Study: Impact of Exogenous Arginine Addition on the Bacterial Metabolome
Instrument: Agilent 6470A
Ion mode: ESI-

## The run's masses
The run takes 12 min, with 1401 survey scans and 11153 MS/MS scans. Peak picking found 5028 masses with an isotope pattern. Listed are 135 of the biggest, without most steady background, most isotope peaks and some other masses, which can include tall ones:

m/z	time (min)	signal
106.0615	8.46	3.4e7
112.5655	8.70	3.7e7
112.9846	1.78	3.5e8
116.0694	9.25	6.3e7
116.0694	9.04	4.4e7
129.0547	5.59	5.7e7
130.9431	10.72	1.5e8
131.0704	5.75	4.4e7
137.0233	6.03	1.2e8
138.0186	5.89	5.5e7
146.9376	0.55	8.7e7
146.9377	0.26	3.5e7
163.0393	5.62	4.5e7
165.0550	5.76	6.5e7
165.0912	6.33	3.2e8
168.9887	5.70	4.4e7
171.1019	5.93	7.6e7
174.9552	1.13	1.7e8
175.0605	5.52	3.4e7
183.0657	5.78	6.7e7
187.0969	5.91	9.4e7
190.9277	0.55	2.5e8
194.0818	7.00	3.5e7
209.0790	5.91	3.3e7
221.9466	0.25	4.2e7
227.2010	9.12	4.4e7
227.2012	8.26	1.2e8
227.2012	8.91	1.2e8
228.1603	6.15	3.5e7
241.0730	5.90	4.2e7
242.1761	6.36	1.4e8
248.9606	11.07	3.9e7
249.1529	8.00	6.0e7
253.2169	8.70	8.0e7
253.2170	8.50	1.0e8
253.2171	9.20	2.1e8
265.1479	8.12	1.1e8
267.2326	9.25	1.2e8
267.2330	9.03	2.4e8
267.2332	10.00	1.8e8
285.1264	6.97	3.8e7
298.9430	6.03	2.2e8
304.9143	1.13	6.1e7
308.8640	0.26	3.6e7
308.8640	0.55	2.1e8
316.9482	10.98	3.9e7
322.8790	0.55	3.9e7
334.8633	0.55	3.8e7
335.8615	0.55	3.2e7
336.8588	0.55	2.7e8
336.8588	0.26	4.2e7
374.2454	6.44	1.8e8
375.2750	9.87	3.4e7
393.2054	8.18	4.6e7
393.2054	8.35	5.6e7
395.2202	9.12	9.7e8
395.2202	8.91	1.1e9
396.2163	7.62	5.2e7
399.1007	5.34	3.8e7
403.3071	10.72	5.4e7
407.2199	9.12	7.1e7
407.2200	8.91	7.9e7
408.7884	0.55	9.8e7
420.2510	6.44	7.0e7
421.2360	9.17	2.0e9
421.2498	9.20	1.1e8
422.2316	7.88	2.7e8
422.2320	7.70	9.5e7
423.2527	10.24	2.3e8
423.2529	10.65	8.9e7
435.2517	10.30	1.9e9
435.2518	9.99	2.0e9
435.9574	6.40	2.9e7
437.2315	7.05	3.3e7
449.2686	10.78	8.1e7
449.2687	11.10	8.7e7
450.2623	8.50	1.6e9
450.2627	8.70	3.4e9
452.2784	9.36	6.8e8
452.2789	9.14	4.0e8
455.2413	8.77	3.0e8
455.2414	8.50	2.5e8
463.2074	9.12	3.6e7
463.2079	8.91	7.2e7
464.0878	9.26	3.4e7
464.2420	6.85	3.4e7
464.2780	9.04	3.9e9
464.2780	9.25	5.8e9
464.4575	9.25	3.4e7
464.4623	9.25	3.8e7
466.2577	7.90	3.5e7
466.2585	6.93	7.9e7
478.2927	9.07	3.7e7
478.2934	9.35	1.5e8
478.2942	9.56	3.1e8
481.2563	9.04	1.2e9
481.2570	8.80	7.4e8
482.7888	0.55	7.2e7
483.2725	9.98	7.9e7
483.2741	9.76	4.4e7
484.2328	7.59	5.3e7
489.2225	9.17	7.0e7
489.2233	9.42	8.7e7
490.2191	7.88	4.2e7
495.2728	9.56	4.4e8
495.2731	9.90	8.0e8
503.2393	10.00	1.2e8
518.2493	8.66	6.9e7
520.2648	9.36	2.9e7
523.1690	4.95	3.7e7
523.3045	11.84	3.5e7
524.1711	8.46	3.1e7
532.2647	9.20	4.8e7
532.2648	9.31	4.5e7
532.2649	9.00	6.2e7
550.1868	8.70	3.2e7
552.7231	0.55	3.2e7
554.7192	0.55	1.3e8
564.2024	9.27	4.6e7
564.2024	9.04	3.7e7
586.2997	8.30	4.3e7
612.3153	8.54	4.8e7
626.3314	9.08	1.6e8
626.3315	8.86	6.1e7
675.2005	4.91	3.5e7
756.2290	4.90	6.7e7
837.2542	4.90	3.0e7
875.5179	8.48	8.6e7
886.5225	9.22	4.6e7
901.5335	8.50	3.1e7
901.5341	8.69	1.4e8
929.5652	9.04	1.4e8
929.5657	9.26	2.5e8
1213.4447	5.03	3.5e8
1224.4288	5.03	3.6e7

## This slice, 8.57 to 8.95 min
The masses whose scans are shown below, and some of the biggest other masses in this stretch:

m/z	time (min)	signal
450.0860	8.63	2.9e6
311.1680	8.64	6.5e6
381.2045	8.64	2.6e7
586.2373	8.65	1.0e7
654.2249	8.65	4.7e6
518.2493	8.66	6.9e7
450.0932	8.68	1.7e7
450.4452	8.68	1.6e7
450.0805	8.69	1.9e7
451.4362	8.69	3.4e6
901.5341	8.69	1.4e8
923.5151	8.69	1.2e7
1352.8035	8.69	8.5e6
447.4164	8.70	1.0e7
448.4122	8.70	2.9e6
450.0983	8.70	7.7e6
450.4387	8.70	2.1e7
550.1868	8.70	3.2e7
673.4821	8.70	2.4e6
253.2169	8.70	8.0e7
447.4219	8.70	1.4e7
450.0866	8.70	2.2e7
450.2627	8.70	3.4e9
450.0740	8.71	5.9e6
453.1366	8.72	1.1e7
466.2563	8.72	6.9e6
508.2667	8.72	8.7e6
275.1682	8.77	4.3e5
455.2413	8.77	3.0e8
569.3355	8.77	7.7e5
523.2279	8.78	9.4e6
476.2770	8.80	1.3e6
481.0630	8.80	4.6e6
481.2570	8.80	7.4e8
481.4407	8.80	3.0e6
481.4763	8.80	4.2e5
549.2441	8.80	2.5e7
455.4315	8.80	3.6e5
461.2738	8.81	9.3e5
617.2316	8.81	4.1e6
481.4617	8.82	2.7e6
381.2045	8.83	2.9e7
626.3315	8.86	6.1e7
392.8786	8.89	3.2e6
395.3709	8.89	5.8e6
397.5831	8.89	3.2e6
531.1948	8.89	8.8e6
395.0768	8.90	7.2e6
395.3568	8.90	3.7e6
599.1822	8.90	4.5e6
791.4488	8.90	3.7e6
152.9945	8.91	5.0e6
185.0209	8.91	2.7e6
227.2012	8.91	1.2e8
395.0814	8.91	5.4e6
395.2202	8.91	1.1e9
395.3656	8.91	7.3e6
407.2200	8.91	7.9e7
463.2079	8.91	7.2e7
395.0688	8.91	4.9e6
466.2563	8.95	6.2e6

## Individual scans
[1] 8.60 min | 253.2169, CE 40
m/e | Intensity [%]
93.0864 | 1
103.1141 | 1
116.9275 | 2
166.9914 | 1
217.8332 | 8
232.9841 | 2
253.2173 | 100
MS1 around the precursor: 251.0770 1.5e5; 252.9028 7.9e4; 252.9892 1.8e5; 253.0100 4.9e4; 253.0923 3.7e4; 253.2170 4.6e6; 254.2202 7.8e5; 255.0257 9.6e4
Ion formula probably C16H29O2-. Possibly formed in the source.

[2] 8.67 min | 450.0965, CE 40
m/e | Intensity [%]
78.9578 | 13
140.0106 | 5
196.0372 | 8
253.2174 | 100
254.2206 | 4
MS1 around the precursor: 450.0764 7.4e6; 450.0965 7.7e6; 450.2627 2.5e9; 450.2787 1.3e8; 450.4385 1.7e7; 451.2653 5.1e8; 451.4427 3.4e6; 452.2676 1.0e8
Reads as multiply charged ion. Another ion of the same compound would help confirm this. Estimated probability 0.90. The spectrum may be mixed.

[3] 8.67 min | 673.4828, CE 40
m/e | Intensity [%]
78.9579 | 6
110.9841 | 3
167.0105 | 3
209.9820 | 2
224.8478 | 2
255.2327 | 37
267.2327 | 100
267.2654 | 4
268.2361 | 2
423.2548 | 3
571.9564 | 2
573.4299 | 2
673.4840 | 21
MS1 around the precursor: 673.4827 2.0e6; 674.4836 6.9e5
Likely formula C37H71O8P ([M-H]-, ion C37H70O8P-). Estimated probability 0.99. Class: Glycerophospholipids.
Ranked candidates for C37H71O8P [M-H]-:
  CCCCCCCC=CCCCCCCCC(=O)OC(COC(=O)CCCCCCCCCCCCCCC)COP(=O)(O)OC, p=16%
  none of these, p=84%

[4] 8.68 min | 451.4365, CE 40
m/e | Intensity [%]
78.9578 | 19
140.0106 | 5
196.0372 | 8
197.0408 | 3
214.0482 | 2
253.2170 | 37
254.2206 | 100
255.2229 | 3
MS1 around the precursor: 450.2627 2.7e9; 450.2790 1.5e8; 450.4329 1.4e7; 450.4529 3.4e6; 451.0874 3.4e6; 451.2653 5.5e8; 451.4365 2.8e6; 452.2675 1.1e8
Candidate ion formulas, none certain: C27H55N4O- 0.66. Top candidate: [M-H]- of C27H56N4O. The spectrum may be mixed.

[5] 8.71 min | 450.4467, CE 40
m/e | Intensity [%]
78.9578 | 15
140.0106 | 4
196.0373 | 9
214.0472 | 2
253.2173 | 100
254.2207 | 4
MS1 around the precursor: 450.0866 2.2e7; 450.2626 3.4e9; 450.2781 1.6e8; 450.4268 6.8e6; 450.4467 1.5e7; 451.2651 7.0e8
Candidate ion formulas, none certain: C28H56N3O- 0.08. The spectrum may be mixed.

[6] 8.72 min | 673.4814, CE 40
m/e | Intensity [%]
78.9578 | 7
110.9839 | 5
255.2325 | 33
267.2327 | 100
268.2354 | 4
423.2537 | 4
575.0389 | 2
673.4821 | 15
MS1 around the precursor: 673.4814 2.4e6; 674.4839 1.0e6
Likely formula C37H71O8P ([M-H]-, ion C37H70O8P-). Estimated probability 0.99. Class: Glycerophospholipids.
Ranked candidates for C37H71O8P [M-H]-:
  CCCCCCCC=CCCCCCCCC(=O)OC(COC(=O)CCCCCCCCCCCCCCC)COP(=O)(O)OC, p=16%
  none of these, p=84%

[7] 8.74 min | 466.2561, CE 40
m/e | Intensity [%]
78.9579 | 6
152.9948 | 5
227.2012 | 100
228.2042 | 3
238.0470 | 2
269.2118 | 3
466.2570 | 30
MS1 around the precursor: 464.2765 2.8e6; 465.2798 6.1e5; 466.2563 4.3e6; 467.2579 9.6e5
Likely formula C21H42NO8P ([M-H]-, ion C21H41NO8P-). Estimated probability 0.94. Class: Glycerophospholipids.

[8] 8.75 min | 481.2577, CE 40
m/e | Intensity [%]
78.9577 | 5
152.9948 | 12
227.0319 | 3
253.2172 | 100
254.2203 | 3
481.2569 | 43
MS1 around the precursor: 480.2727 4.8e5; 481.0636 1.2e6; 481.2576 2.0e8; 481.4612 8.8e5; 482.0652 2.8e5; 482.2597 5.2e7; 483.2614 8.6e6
[M-H]- of LPG 16:1, C22H43O9P (rule-based lipid annotation). Double-bond position and branching are not determined.

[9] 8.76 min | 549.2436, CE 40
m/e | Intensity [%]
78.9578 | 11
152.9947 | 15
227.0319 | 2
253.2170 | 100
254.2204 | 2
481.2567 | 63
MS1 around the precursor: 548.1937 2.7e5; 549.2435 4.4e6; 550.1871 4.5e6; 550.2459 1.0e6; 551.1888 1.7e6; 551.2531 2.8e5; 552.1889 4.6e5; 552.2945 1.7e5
Comes out with scan 8, and the two masses fit one molecule, C22H43O9P, as [M-H]- there and [M-H+HCOONa]- here. Probably LPG 16:1, C22H43O9P, as [M-H+HCOONa]-. Another ion of the same compound would help confirm this. Estimated probability 0.81.

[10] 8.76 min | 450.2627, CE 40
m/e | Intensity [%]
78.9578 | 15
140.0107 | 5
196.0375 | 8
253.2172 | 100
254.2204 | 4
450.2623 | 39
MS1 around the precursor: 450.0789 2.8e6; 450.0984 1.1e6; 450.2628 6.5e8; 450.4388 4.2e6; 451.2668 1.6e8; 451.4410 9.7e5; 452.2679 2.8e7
Fragments are those of a lysophosphatidylethanolamine. Mass fits LPE 16:1, C21H42NO7P, as [M-H]-. The chain is known only by its carbons and double bonds.

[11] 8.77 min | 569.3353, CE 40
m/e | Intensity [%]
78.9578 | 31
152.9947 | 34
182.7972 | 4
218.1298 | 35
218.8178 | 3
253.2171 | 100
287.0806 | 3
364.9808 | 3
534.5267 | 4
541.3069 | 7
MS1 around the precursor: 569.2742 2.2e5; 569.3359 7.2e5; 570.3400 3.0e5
Candidate ion formulas, none certain: C27H55O8P2- 0.47.

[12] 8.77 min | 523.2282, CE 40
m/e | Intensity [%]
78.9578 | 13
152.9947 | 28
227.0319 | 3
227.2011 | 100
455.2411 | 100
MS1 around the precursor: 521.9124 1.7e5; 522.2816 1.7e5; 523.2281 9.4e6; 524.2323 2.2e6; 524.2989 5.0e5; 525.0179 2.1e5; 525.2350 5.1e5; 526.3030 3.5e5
A weak lead: LPG 14:0, C20H41O9P, [M-H+HCOONa]-. Another ion of the same compound would help confirm this. Estimated probability 0.84.

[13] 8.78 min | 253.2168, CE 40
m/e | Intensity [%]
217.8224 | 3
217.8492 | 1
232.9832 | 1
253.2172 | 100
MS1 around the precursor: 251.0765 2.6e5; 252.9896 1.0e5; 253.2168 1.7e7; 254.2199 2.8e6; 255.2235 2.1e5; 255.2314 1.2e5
Appears at about the same time as scan 10, which has this ion among its fragments, so it may be a piece formed before the scan. Going by this scan only: Ion formula probably C16H29O2-. Possibly formed in the source.

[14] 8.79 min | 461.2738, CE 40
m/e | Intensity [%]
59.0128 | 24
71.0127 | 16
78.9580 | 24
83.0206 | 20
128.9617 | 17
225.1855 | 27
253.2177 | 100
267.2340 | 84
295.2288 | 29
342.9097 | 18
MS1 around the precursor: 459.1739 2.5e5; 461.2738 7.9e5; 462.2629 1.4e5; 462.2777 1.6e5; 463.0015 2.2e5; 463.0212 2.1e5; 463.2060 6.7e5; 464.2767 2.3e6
Ion formula probably C23H41O9-. Estimated probability 0.62.

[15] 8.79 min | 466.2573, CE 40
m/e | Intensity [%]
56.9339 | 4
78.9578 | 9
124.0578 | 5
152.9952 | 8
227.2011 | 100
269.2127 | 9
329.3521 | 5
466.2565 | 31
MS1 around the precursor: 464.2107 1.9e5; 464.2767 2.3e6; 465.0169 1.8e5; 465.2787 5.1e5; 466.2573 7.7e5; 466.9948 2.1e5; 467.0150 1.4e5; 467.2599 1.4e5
Likely formula C21H42NO8P ([M-H]-, ion C21H41NO8P-). Estimated probability 0.94. Class: Glycerophospholipids.

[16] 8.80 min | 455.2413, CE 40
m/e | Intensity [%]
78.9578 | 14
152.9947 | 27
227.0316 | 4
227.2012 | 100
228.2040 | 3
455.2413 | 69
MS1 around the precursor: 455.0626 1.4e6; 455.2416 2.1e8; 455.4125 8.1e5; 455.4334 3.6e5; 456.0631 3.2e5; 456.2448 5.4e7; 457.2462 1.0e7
Comes out with scan 12, and together they fit one molecule, C20H41O9P, as [M-H+HCOONa]- there and [M-H]- here. Level 3: LPG 14:0 | C20H41O9P | [M-H]-.

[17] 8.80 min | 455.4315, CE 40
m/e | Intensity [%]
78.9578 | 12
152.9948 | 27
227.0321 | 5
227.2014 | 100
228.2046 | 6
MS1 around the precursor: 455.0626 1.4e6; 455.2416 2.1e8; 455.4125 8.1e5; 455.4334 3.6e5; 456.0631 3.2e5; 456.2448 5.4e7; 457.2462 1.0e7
Candidate ion formulas, none certain: C26H55N4O2- 0.08. The spectrum may be mixed.

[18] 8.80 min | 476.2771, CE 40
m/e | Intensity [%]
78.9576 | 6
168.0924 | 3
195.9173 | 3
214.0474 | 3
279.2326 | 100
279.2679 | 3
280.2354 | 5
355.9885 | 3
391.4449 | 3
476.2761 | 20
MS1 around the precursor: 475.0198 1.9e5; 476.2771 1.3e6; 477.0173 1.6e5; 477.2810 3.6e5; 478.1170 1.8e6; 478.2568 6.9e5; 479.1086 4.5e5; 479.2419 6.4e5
lysophosphatidylethanolamine; LPE 18:2; C23H44NO7P; [M-H]-.

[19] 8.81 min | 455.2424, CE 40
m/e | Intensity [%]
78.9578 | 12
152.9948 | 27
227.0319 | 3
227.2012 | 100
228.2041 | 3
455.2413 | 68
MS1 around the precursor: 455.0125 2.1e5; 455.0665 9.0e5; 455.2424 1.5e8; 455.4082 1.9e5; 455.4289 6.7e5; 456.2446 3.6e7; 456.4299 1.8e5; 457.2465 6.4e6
Comes out with scan 12, and together they fit one molecule, C20H41O9P, as [M-H+HCOONa]- there and [M-H]- here. Fragments are those of a lysophosphatidylglycerol. Mass fits LPG 14:0, C20H41O9P, as [M-H]-. The spectrum gives chain length, not branching or attachment site.

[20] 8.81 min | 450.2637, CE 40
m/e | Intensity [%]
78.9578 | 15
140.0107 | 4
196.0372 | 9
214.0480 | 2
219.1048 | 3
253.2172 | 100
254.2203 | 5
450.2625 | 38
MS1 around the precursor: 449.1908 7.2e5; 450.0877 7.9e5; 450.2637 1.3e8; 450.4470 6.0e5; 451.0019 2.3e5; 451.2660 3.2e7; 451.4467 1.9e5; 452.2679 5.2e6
Level 3: LPE 16:1 | C21H42NO7P | [M-H]-.

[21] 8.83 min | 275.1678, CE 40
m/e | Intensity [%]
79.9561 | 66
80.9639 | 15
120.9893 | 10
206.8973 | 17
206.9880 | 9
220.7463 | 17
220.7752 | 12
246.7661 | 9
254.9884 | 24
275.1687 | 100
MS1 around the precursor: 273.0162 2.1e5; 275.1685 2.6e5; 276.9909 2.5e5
Ion formula C14H27O3S-; adduct and structure open. A better scan would help confirm this.

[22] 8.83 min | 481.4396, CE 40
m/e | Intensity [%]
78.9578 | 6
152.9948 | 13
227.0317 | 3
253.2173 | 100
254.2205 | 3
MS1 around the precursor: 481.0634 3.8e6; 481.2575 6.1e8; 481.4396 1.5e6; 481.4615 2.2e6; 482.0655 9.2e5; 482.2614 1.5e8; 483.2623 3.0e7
Candidate ion formulas, none certain: C29H57N2O3- 0.14. The spectrum may be mixed.

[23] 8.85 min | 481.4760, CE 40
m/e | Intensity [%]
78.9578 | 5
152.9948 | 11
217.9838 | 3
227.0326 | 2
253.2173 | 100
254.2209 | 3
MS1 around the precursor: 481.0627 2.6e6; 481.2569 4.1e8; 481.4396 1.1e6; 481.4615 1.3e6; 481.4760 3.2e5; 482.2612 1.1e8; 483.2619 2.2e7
Candidate ion formulas, none certain: C30H61N2O2- 0.26. The spectrum may be mixed.

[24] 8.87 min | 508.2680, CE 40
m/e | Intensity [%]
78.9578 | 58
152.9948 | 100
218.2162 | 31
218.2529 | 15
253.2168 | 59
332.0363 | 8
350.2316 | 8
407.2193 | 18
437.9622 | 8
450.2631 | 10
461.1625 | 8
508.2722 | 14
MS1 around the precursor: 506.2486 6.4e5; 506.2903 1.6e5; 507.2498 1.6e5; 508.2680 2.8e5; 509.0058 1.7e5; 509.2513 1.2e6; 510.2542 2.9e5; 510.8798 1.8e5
Ion formula C23H43NO9P-; adduct and structure open. Estimated probability 1.00. Class: Glycerophospholipids.

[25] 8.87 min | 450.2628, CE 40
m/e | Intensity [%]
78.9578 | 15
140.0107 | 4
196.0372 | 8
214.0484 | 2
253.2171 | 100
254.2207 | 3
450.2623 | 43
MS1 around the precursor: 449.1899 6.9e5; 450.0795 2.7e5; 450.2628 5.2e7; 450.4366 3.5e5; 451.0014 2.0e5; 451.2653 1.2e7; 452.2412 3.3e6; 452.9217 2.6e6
Level 3: LPE 16:1 | C21H42NO7P | [M-H]-.

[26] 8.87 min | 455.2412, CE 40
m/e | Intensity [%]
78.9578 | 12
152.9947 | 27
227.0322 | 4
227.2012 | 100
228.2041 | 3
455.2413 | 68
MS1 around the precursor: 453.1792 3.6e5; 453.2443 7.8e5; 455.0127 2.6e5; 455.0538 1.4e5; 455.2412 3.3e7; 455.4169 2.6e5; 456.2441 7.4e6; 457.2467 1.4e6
Comes out with scan 12, and the two masses fit one molecule, C20H41O9P, as [M-H+HCOONa]- there and [M-H]- here. lysophosphatidylglycerol; LPG 14:0; C20H41O9P; [M-H]-.

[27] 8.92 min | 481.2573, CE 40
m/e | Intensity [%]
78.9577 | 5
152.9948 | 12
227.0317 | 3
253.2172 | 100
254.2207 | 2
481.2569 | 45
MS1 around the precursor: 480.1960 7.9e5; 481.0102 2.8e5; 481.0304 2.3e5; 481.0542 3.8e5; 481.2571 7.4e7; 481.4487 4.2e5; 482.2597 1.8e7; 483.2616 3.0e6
Fragments are those of a lysophosphatidylglycerol. Mass fits LPG 16:1, C22H43O9P, as [M-H]-. Double-bond position and branching are not determined.

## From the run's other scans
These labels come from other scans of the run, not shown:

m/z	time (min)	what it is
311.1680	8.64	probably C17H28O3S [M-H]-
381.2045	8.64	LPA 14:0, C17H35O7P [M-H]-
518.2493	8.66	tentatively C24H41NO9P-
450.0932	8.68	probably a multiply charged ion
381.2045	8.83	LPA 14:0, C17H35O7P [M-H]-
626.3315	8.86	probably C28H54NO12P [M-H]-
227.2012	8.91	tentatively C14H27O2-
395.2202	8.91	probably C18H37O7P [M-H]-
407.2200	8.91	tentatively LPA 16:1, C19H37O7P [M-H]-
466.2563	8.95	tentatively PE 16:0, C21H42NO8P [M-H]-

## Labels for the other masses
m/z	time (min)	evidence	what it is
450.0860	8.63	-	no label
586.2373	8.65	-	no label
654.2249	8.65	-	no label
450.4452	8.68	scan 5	no label
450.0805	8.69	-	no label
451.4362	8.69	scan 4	no label
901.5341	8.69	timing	probably [2M-H]- of the molecule that gives 450.2627 (LPE 16:1)
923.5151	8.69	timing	probably [2M+Na-2H]- of the molecule that gives 450.2627 (LPE 16:1)
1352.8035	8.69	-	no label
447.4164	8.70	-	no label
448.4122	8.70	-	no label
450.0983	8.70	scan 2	probably a multiply charged ion
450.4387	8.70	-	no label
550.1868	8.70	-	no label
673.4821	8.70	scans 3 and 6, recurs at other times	probably C37H71O8P [M-H]- (perhaps background, or a peak's tail)
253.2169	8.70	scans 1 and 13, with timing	C16H29O2-, probably an in-source fragment of the molecule that gives 450.2627 (LPE 16:1)
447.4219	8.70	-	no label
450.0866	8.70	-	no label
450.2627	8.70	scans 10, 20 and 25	LPE 16:1, C21H42NO7P [M-H]-
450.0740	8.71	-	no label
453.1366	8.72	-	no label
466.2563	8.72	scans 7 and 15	probably C21H42NO8P [M-H]-
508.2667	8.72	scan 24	C23H43NO9P-
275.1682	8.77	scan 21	probably C14H27O3S-
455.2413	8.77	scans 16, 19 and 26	LPG 14:0, C20H41O9P [M-H]-
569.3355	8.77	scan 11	no label
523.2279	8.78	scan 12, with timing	probably [M-H+HCOONa]- of the molecule that gives 455.2413 (LPG 14:0)
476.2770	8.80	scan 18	LPE 18:2, C23H44NO7P [M-H]-
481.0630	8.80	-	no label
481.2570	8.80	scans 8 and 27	LPG 16:1, C22H43O9P [M-H]-
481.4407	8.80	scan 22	no label
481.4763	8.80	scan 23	no label
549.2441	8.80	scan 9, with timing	probably [M-H+HCOONa]- of the molecule that gives 481.2570 (LPG 16:1)
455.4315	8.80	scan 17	no label
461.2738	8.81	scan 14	tentatively C23H41O9-
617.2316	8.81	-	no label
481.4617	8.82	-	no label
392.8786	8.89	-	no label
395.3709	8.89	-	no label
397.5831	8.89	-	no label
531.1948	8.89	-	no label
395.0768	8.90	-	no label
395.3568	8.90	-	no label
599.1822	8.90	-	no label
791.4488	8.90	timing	probably [2M-H]- of the molecule that gives 395.2202 (C18H37O7P)
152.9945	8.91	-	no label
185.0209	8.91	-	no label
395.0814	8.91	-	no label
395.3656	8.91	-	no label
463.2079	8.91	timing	probably [M-H+HCOONa]- of the molecule that gives 395.2202 (C18H37O7P)
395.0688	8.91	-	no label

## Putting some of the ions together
- At 8.70 min, 4 masses probably come from one molecule, LPE 16:1 (C21H42NO7P): 450.2627 [M-H]-, 901.5341 [2M-H]-, 923.5151 [2M+Na-2H]- and 253.2169 fragment.
- At 8.77 min, 2 masses probably come from one molecule, LPG 14:0 (C20H41O9P): 455.2413 [M-H]- and 523.2279 [M-H+HCOONa]-.
- At 8.80 min, 2 masses probably come from one molecule, LPG 16:1 (C22H43O9P): 481.2570 [M-H]- and 549.2441 [M-H+HCOONa]-.
- At 8.91 min, 3 masses probably come from one molecule, C18H37O7P: 395.2202 [M-H]-, 463.2079 [M-H+HCOONa]- and 791.4488 [2M-H]-.